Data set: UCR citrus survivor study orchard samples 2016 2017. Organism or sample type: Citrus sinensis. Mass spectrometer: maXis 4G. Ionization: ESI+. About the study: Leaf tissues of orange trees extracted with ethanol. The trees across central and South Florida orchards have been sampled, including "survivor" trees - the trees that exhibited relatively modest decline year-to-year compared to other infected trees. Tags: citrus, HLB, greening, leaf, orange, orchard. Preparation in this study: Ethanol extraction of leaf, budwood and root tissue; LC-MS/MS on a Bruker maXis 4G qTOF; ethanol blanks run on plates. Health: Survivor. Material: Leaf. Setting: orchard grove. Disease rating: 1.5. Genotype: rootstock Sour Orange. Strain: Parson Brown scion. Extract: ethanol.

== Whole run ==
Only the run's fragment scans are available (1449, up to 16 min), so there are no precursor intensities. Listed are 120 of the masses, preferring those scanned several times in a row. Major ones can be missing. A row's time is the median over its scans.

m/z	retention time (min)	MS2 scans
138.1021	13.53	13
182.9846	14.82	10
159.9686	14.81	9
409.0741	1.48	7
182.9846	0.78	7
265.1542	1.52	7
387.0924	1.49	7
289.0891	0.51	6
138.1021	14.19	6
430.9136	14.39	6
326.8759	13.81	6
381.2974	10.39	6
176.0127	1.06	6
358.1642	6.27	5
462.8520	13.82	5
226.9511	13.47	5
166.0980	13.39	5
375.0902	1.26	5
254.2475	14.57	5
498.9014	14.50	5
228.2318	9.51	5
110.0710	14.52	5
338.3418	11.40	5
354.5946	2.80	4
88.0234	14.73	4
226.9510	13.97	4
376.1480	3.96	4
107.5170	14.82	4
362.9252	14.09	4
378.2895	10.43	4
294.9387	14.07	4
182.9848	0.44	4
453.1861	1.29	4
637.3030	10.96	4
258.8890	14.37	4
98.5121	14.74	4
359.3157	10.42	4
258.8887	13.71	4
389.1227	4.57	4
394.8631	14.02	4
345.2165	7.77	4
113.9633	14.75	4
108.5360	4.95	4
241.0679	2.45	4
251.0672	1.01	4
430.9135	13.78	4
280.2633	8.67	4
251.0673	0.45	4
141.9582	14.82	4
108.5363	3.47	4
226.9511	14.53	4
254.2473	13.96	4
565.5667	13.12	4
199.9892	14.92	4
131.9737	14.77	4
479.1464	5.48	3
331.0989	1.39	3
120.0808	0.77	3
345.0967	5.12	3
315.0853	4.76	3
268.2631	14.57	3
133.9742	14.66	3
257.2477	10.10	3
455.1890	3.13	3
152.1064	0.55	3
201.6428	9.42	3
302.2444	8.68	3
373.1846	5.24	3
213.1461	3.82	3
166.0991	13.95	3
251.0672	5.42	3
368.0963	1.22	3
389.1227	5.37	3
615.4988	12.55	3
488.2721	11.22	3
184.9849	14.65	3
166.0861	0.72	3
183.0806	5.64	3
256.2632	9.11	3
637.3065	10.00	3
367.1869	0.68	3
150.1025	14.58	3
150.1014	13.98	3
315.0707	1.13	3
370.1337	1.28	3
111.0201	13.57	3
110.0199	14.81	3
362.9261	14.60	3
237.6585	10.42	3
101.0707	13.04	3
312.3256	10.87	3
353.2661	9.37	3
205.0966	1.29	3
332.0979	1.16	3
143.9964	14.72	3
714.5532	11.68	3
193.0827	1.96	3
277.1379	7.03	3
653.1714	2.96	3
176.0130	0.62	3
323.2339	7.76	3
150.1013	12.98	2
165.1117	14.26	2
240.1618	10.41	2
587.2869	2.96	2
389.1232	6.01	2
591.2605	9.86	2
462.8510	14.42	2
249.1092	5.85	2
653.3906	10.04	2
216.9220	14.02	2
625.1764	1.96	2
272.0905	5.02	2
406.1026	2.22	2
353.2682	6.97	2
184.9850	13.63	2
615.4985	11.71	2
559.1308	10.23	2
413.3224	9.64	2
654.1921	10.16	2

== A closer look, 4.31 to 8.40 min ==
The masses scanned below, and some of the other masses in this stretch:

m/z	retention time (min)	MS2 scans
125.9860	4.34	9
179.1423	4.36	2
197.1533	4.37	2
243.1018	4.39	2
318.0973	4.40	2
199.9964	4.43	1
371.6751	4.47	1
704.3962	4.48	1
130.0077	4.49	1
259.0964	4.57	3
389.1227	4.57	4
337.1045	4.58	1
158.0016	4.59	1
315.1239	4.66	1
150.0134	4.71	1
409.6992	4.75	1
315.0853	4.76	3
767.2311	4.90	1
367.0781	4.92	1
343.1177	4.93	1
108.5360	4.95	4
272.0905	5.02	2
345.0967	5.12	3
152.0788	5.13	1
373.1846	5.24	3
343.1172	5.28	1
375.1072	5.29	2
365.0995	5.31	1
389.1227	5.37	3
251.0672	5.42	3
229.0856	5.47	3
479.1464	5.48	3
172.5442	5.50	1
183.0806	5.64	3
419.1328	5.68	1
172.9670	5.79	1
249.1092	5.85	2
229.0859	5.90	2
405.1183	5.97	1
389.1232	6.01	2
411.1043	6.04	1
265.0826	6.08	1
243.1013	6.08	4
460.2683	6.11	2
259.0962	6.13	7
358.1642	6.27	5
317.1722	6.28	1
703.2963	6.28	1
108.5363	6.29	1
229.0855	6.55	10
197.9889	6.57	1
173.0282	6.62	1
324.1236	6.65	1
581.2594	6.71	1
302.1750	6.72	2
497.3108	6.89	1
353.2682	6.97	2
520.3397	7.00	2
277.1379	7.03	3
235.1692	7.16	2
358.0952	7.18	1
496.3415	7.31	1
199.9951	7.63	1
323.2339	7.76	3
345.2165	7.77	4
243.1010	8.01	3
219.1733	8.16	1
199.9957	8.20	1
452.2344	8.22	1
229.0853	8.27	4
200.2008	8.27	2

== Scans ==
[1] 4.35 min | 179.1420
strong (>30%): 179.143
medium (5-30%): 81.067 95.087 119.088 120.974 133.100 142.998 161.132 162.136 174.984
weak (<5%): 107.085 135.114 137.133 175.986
Mass differences fit H2O to 161.132, C2H6O to 133.100. Composition C12H19O+; not identified further. This scan alone may not settle the call.

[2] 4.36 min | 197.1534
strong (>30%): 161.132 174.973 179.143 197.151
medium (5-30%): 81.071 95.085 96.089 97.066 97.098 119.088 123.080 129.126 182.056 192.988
Mass differences fit H2O to 179.143, 2 H2O to 161.132. C12H21O2+; most likely C12H20O2 as [M+H]+. No structure assigned. Confidence 0.89.
Ranked candidates for C12H20O2 [M+H]+: 6-Dodecen-4-olide, CCCCCC=CCC1CCC(=O)O1 0.31; CC1OC2CCCCC(=O)C2(C)C1C 0.17; 4,5,6,7,7a,8,9,10,11,11a-decahydro-3H-benzo[b]oxonin-2-one, O=C1CCCCCC2CCCCC2O1 0.08; something else 0.44

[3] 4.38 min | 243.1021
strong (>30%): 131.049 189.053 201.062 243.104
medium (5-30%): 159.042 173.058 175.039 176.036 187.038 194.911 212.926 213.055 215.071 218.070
Composition C15H15O3+; not identified further. Confidence 0.98.
Ranked candidates: Meranzin, COc1ccc2ccc(=O)oc2c1CC(O)C(C)(C)O as [M+H-2H2O]+ 0.14; Auraptenol, C=C(C)C(O)Cc1c(OC)ccc2ccc(=O)oc12 as [M+H-H2O]+ 0.09; 7-prop-2-enoxy-8-prop-2-enylchromen-2-one, C=CCOc1ccc2ccc(=O)oc2c1CC=C as [M+H]+ 0.04; 8-(2,3-dihydroxypentyl)-7-methoxychromen-2-one, CCC(O)C(O)Cc1c(OC)ccc2ccc(=O)oc12 as [M+H-2H2O]+ 0.03; something else 0.70

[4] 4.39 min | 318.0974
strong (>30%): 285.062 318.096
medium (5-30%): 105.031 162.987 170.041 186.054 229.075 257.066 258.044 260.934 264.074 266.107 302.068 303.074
Mass differences fit C5H8O4 to 186.054. Best ion formula, uncertain: C16H16NO6+.

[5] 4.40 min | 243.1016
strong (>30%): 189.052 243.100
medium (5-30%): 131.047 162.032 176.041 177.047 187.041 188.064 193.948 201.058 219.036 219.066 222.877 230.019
Composition C15H15O3+; not identified further. This scan alone may not settle the call. Some main peaks are unassigned, so the spectrum may be mixed.

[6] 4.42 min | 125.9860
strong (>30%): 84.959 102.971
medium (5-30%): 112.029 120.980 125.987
Likely calcium adduct ion: CaC3H4NO2+. Confidence 0.89.

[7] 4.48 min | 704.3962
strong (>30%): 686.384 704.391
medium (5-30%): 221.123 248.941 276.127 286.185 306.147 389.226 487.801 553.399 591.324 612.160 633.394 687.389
Mass differences fit H2O to 686.384. C34H54N7O9+; most likely C34H53N7O9 as [M+H]+. No structure assigned. This scan alone may not settle the call. Confidence 0.81.

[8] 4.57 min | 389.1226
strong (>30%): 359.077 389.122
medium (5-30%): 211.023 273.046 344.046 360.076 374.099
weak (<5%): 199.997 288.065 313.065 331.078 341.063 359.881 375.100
C20H21O8+; most likely C20H20O8 as [M+H]+. No structure assigned. Confidence 0.94. Likely class: Flavonoids.

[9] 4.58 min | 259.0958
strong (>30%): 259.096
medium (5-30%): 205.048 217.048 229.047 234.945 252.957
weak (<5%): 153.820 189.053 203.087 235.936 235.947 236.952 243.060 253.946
Mass differences fit C3H6 to 217.048. Composition C15H15O4+; not identified further.

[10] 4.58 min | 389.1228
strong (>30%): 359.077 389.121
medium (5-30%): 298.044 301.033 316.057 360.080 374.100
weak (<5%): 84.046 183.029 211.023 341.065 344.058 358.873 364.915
C20H21O8+; most likely C20H20O8 as [M+H]+. No structure assigned. Confidence 0.95. Likely class: Flavonoids.
Ranked candidates for C20H20O8 [M+H]+: 4'-hydroxy-3',5,6,7,8-pentamethoxyflavone, COc1cc(-c2cc(=O)c3c(OC)c(OC)c(OC)c(OC)c3o2)ccc1O 0.15; 3'-Demethylnobiletin, COc1ccc(-c2cc(=O)c3c(OC)c(OC)c(OC)c(OC)c3o2)cc1O 0.09; something else 0.76

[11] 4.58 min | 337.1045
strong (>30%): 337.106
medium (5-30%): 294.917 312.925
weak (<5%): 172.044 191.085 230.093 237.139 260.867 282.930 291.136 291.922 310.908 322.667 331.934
Composition C18H18NaO5+; not identified further. This ion alone may not settle the call.

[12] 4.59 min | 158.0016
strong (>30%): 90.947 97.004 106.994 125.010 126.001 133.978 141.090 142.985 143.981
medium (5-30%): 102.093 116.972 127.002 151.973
Likely inorganic or metal-containing ion. This scan alone may not settle the call. Confidence 0.68.

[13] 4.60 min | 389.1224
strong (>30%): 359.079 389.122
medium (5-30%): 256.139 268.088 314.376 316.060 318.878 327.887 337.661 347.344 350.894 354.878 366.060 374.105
Composition C20H21O8+; not identified further. This scan alone may not settle the call.

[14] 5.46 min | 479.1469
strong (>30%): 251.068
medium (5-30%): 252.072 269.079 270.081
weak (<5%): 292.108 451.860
Composition C28H24NaO6+; not identified further. Confidence 0.99. Likely class: Coumarins and derivatives.

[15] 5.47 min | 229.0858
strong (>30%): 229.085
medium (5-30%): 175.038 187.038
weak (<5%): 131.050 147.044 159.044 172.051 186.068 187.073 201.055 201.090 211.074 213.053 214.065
Composition C14H13O3+; not identified further. Confidence 1.00.

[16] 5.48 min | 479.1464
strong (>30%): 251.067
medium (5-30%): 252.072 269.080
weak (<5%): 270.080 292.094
Composition C28H24NaO6+; not identified further. Confidence 0.99. Likely class: Coumarins and derivatives.

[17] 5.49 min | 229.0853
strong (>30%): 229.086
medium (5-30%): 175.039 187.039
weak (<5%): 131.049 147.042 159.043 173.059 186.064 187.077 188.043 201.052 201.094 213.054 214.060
Composition C14H13O3+; not identified further. Confidence 1.00.

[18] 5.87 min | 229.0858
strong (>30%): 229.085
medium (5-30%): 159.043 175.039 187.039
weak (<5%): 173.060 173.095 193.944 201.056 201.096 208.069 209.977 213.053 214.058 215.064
Composition C14H13O3+; not identified further. Confidence 0.99.

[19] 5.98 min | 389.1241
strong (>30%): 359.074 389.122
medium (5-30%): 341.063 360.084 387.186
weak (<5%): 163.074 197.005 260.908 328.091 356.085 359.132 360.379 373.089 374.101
C20H21O8+; most likely C20H20O8 as [M+H]+. No structure assigned. Confidence 0.94. Likely class: Flavonoids.
Ranked candidates for C20H20O8 [M+H]+: 5-Demethylnobiletin, COc1ccc(-c2cc(=O)c3c(O)c(OC)c(OC)c(OC)c3o2)cc1OC 0.20; UNII-8YB4C23QVN, COc1ccc(-c2cc(=O)c3c(OC)c(OC)c(O)c(OC)c3o2)cc1OC 0.07; 4'-hydroxy-3',5,6,7,8-pentamethoxyflavone, COc1cc(-c2cc(=O)c3c(OC)c(OC)c(OC)c(OC)c3o2)ccc1O 0.04; something else 0.69

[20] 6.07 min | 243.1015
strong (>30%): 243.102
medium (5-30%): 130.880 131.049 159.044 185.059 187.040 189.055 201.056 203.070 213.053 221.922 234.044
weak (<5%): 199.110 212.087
Composition C15H15O3+; not identified further. Confidence 1.00. Likely class: Coumarins and derivatives.
Ranked candidates: Meranzin, COc1ccc2ccc(=O)oc2c1CC(O)C(C)(C)O as [M+H-2H2O]+ 0.13; Auraptenol, C=C(C)C(O)Cc1c(OC)ccc2ccc(=O)oc12 as [M+H-H2O]+ 0.11; Micromarin F, COc1ccc2ccc(=O)oc2c1CC=C(C)CO as [M+H-H2O]+ 0.06; something else 0.70

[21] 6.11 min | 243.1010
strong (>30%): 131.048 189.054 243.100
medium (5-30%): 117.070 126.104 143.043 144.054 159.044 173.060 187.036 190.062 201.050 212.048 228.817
Composition C15H15O3+; not identified further. Confidence 0.99. Likely class: Coumarins and derivatives.
Ranked candidates: Meranzin, COc1ccc2ccc(=O)oc2c1CC(O)C(C)(C)O as [M+H-2H2O]+ 0.05; Auraptenol, C=C(C)C(O)Cc1c(OC)ccc2ccc(=O)oc12 as [M+H-H2O]+ 0.05; something else 0.90

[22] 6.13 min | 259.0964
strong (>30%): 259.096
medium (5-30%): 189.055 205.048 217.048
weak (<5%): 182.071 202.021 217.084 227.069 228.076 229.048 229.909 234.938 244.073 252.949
C15H15O4+; most likely C15H14O4 as [M+H]+. No structure assigned. Confidence 0.76.
Ranked candidates for C15H14O4 [M+H]+: Ptaeroxylin, CC1=CCc2c(cc3oc(C)cc(=O)c3c2O)OC1 0.21; CC1=CCc2c(cc(O)c3c(=O)cc(C)oc23)OC1 0.03; something else 0.76

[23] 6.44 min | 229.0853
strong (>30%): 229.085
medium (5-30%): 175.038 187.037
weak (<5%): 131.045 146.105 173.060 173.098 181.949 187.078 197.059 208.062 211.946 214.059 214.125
Composition C14H13O3+; not identified further. Confidence 0.92.

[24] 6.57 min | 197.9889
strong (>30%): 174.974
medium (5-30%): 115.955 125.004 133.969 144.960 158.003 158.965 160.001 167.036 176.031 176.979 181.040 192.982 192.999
Likely inorganic or metal-containing ion. This scan alone may not settle the call. Confidence 0.78.

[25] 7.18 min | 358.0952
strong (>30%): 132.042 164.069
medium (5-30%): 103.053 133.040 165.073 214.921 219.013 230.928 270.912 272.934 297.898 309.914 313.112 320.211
Best ion formula, uncertain: C18H17ClN3O3+.

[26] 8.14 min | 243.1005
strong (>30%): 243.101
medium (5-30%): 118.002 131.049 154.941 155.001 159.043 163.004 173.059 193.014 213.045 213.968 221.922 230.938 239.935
Composition C15H15O3+; not identified further. This scan alone may not settle the call.

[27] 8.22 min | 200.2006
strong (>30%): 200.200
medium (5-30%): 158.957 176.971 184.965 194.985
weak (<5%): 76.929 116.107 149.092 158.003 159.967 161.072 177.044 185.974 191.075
Best ion formula, uncertain: C12H26NO+. This scan alone may not settle the call.

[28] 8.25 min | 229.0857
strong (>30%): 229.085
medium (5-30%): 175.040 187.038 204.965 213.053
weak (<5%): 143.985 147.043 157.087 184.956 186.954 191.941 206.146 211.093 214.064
Mass differences fit C3H6 to 187.038. Composition C14H13O3+; not identified further.

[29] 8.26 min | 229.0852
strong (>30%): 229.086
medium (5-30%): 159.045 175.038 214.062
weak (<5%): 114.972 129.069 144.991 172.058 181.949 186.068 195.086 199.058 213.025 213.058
Best ion formula, uncertain: C14H13O3+.

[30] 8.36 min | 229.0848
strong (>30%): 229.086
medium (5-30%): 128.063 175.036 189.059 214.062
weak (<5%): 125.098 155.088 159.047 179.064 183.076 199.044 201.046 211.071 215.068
C14H13O3+; most likely C14H12O3 as [M+H]+. No structure assigned.

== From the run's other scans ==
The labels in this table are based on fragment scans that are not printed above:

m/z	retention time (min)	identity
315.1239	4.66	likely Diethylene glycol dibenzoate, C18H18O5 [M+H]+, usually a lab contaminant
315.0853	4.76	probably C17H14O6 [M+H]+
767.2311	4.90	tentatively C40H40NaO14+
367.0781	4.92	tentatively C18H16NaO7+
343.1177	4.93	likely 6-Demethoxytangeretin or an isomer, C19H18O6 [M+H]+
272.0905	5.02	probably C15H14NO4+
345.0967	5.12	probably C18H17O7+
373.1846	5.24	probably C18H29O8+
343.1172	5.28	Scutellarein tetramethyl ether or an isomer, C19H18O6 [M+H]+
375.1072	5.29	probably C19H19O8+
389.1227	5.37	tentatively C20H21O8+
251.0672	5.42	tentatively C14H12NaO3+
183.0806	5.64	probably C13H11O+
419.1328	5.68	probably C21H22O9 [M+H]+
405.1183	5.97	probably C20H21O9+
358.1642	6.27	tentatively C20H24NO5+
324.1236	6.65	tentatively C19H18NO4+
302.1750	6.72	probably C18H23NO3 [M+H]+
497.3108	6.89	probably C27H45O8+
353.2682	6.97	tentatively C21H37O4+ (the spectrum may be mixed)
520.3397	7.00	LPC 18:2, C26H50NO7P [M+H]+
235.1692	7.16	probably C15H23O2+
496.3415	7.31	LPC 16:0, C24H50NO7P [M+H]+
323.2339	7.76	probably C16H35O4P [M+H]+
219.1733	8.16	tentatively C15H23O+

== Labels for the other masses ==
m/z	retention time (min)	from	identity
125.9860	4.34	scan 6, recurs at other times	probably a calcium adduct ion (perhaps background, or a peak's tail)
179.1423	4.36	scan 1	probably C12H19O+
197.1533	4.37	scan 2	probably C12H20O2 [M+H]+
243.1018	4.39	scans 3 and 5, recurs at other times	C15H15O3+ (perhaps background, or a peak's tail)
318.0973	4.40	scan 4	tentatively C16H16NO6+
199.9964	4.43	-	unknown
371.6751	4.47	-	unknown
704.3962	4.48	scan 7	probably C34H53N7O9 [M+H]+
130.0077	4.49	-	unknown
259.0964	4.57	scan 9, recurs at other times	probably C15H15O4+ (perhaps background, or a peak's tail)
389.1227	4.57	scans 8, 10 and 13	probably C20H20O8 [M+H]+
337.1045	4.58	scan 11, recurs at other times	probably C18H18NaO5+ (perhaps background, or a peak's tail)
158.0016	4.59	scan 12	probably an inorganic or metal-containing ion
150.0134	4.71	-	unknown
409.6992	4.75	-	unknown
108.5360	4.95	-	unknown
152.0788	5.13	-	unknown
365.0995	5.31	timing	probably [M+Na]+ of the molecule that gives 343.1172 (Scutellarein tetramethyl ether or an isomer)
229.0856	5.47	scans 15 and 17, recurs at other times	C14H13O3+ (perhaps background, or a peak's tail)
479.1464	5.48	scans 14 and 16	C28H24NaO6+
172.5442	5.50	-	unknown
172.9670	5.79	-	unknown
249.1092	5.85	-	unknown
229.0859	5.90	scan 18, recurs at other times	C14H13O3+ (perhaps background, or a peak's tail)
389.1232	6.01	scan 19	probably C20H20O8 [M+H]+
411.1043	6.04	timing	probably [M+Na]+ of the molecule that gives 389.1232 (C20H20O8)
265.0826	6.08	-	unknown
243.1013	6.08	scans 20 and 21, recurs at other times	C15H15O3+ (perhaps background, or a peak's tail)
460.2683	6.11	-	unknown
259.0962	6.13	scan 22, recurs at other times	probably C15H14O4 [M+H]+ (perhaps background, or a peak's tail)
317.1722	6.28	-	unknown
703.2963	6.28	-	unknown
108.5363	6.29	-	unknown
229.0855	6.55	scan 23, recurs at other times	C14H13O3+ (perhaps background, or a peak's tail)
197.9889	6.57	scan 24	probably an inorganic or metal-containing ion
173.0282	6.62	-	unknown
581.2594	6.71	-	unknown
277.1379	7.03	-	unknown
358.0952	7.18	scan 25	tentatively C18H17ClN3O3+
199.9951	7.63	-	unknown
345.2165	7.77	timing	probably [M+Na]+ of the molecule that gives 323.2339 (C16H35O4P)
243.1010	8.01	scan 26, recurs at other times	probably C15H15O3+ (perhaps background, or a peak's tail)
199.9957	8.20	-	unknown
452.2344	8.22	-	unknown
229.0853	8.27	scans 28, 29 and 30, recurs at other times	probably C14H12O3 [M+H]+ (perhaps background, or a peak's tail)
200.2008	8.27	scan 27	tentatively C12H26NO+

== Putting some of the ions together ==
- At 5.28 min, 2 masses probably come from one molecule, Scutellarein tetramethyl ether or an isomer (C19H18O6): 343.1172 [M+H]+ and 365.0995 [M+Na]+.
- At 6.01 min, 2 masses probably come from one molecule, C20H20O8: 389.1232 [M+H]+ and 411.1043 [M+Na]+.
- At 7.76 min, 2 masses probably come from one molecule, C16H35O4P: 323.2339 [M+H]+ and 345.2165 [M+Na]+.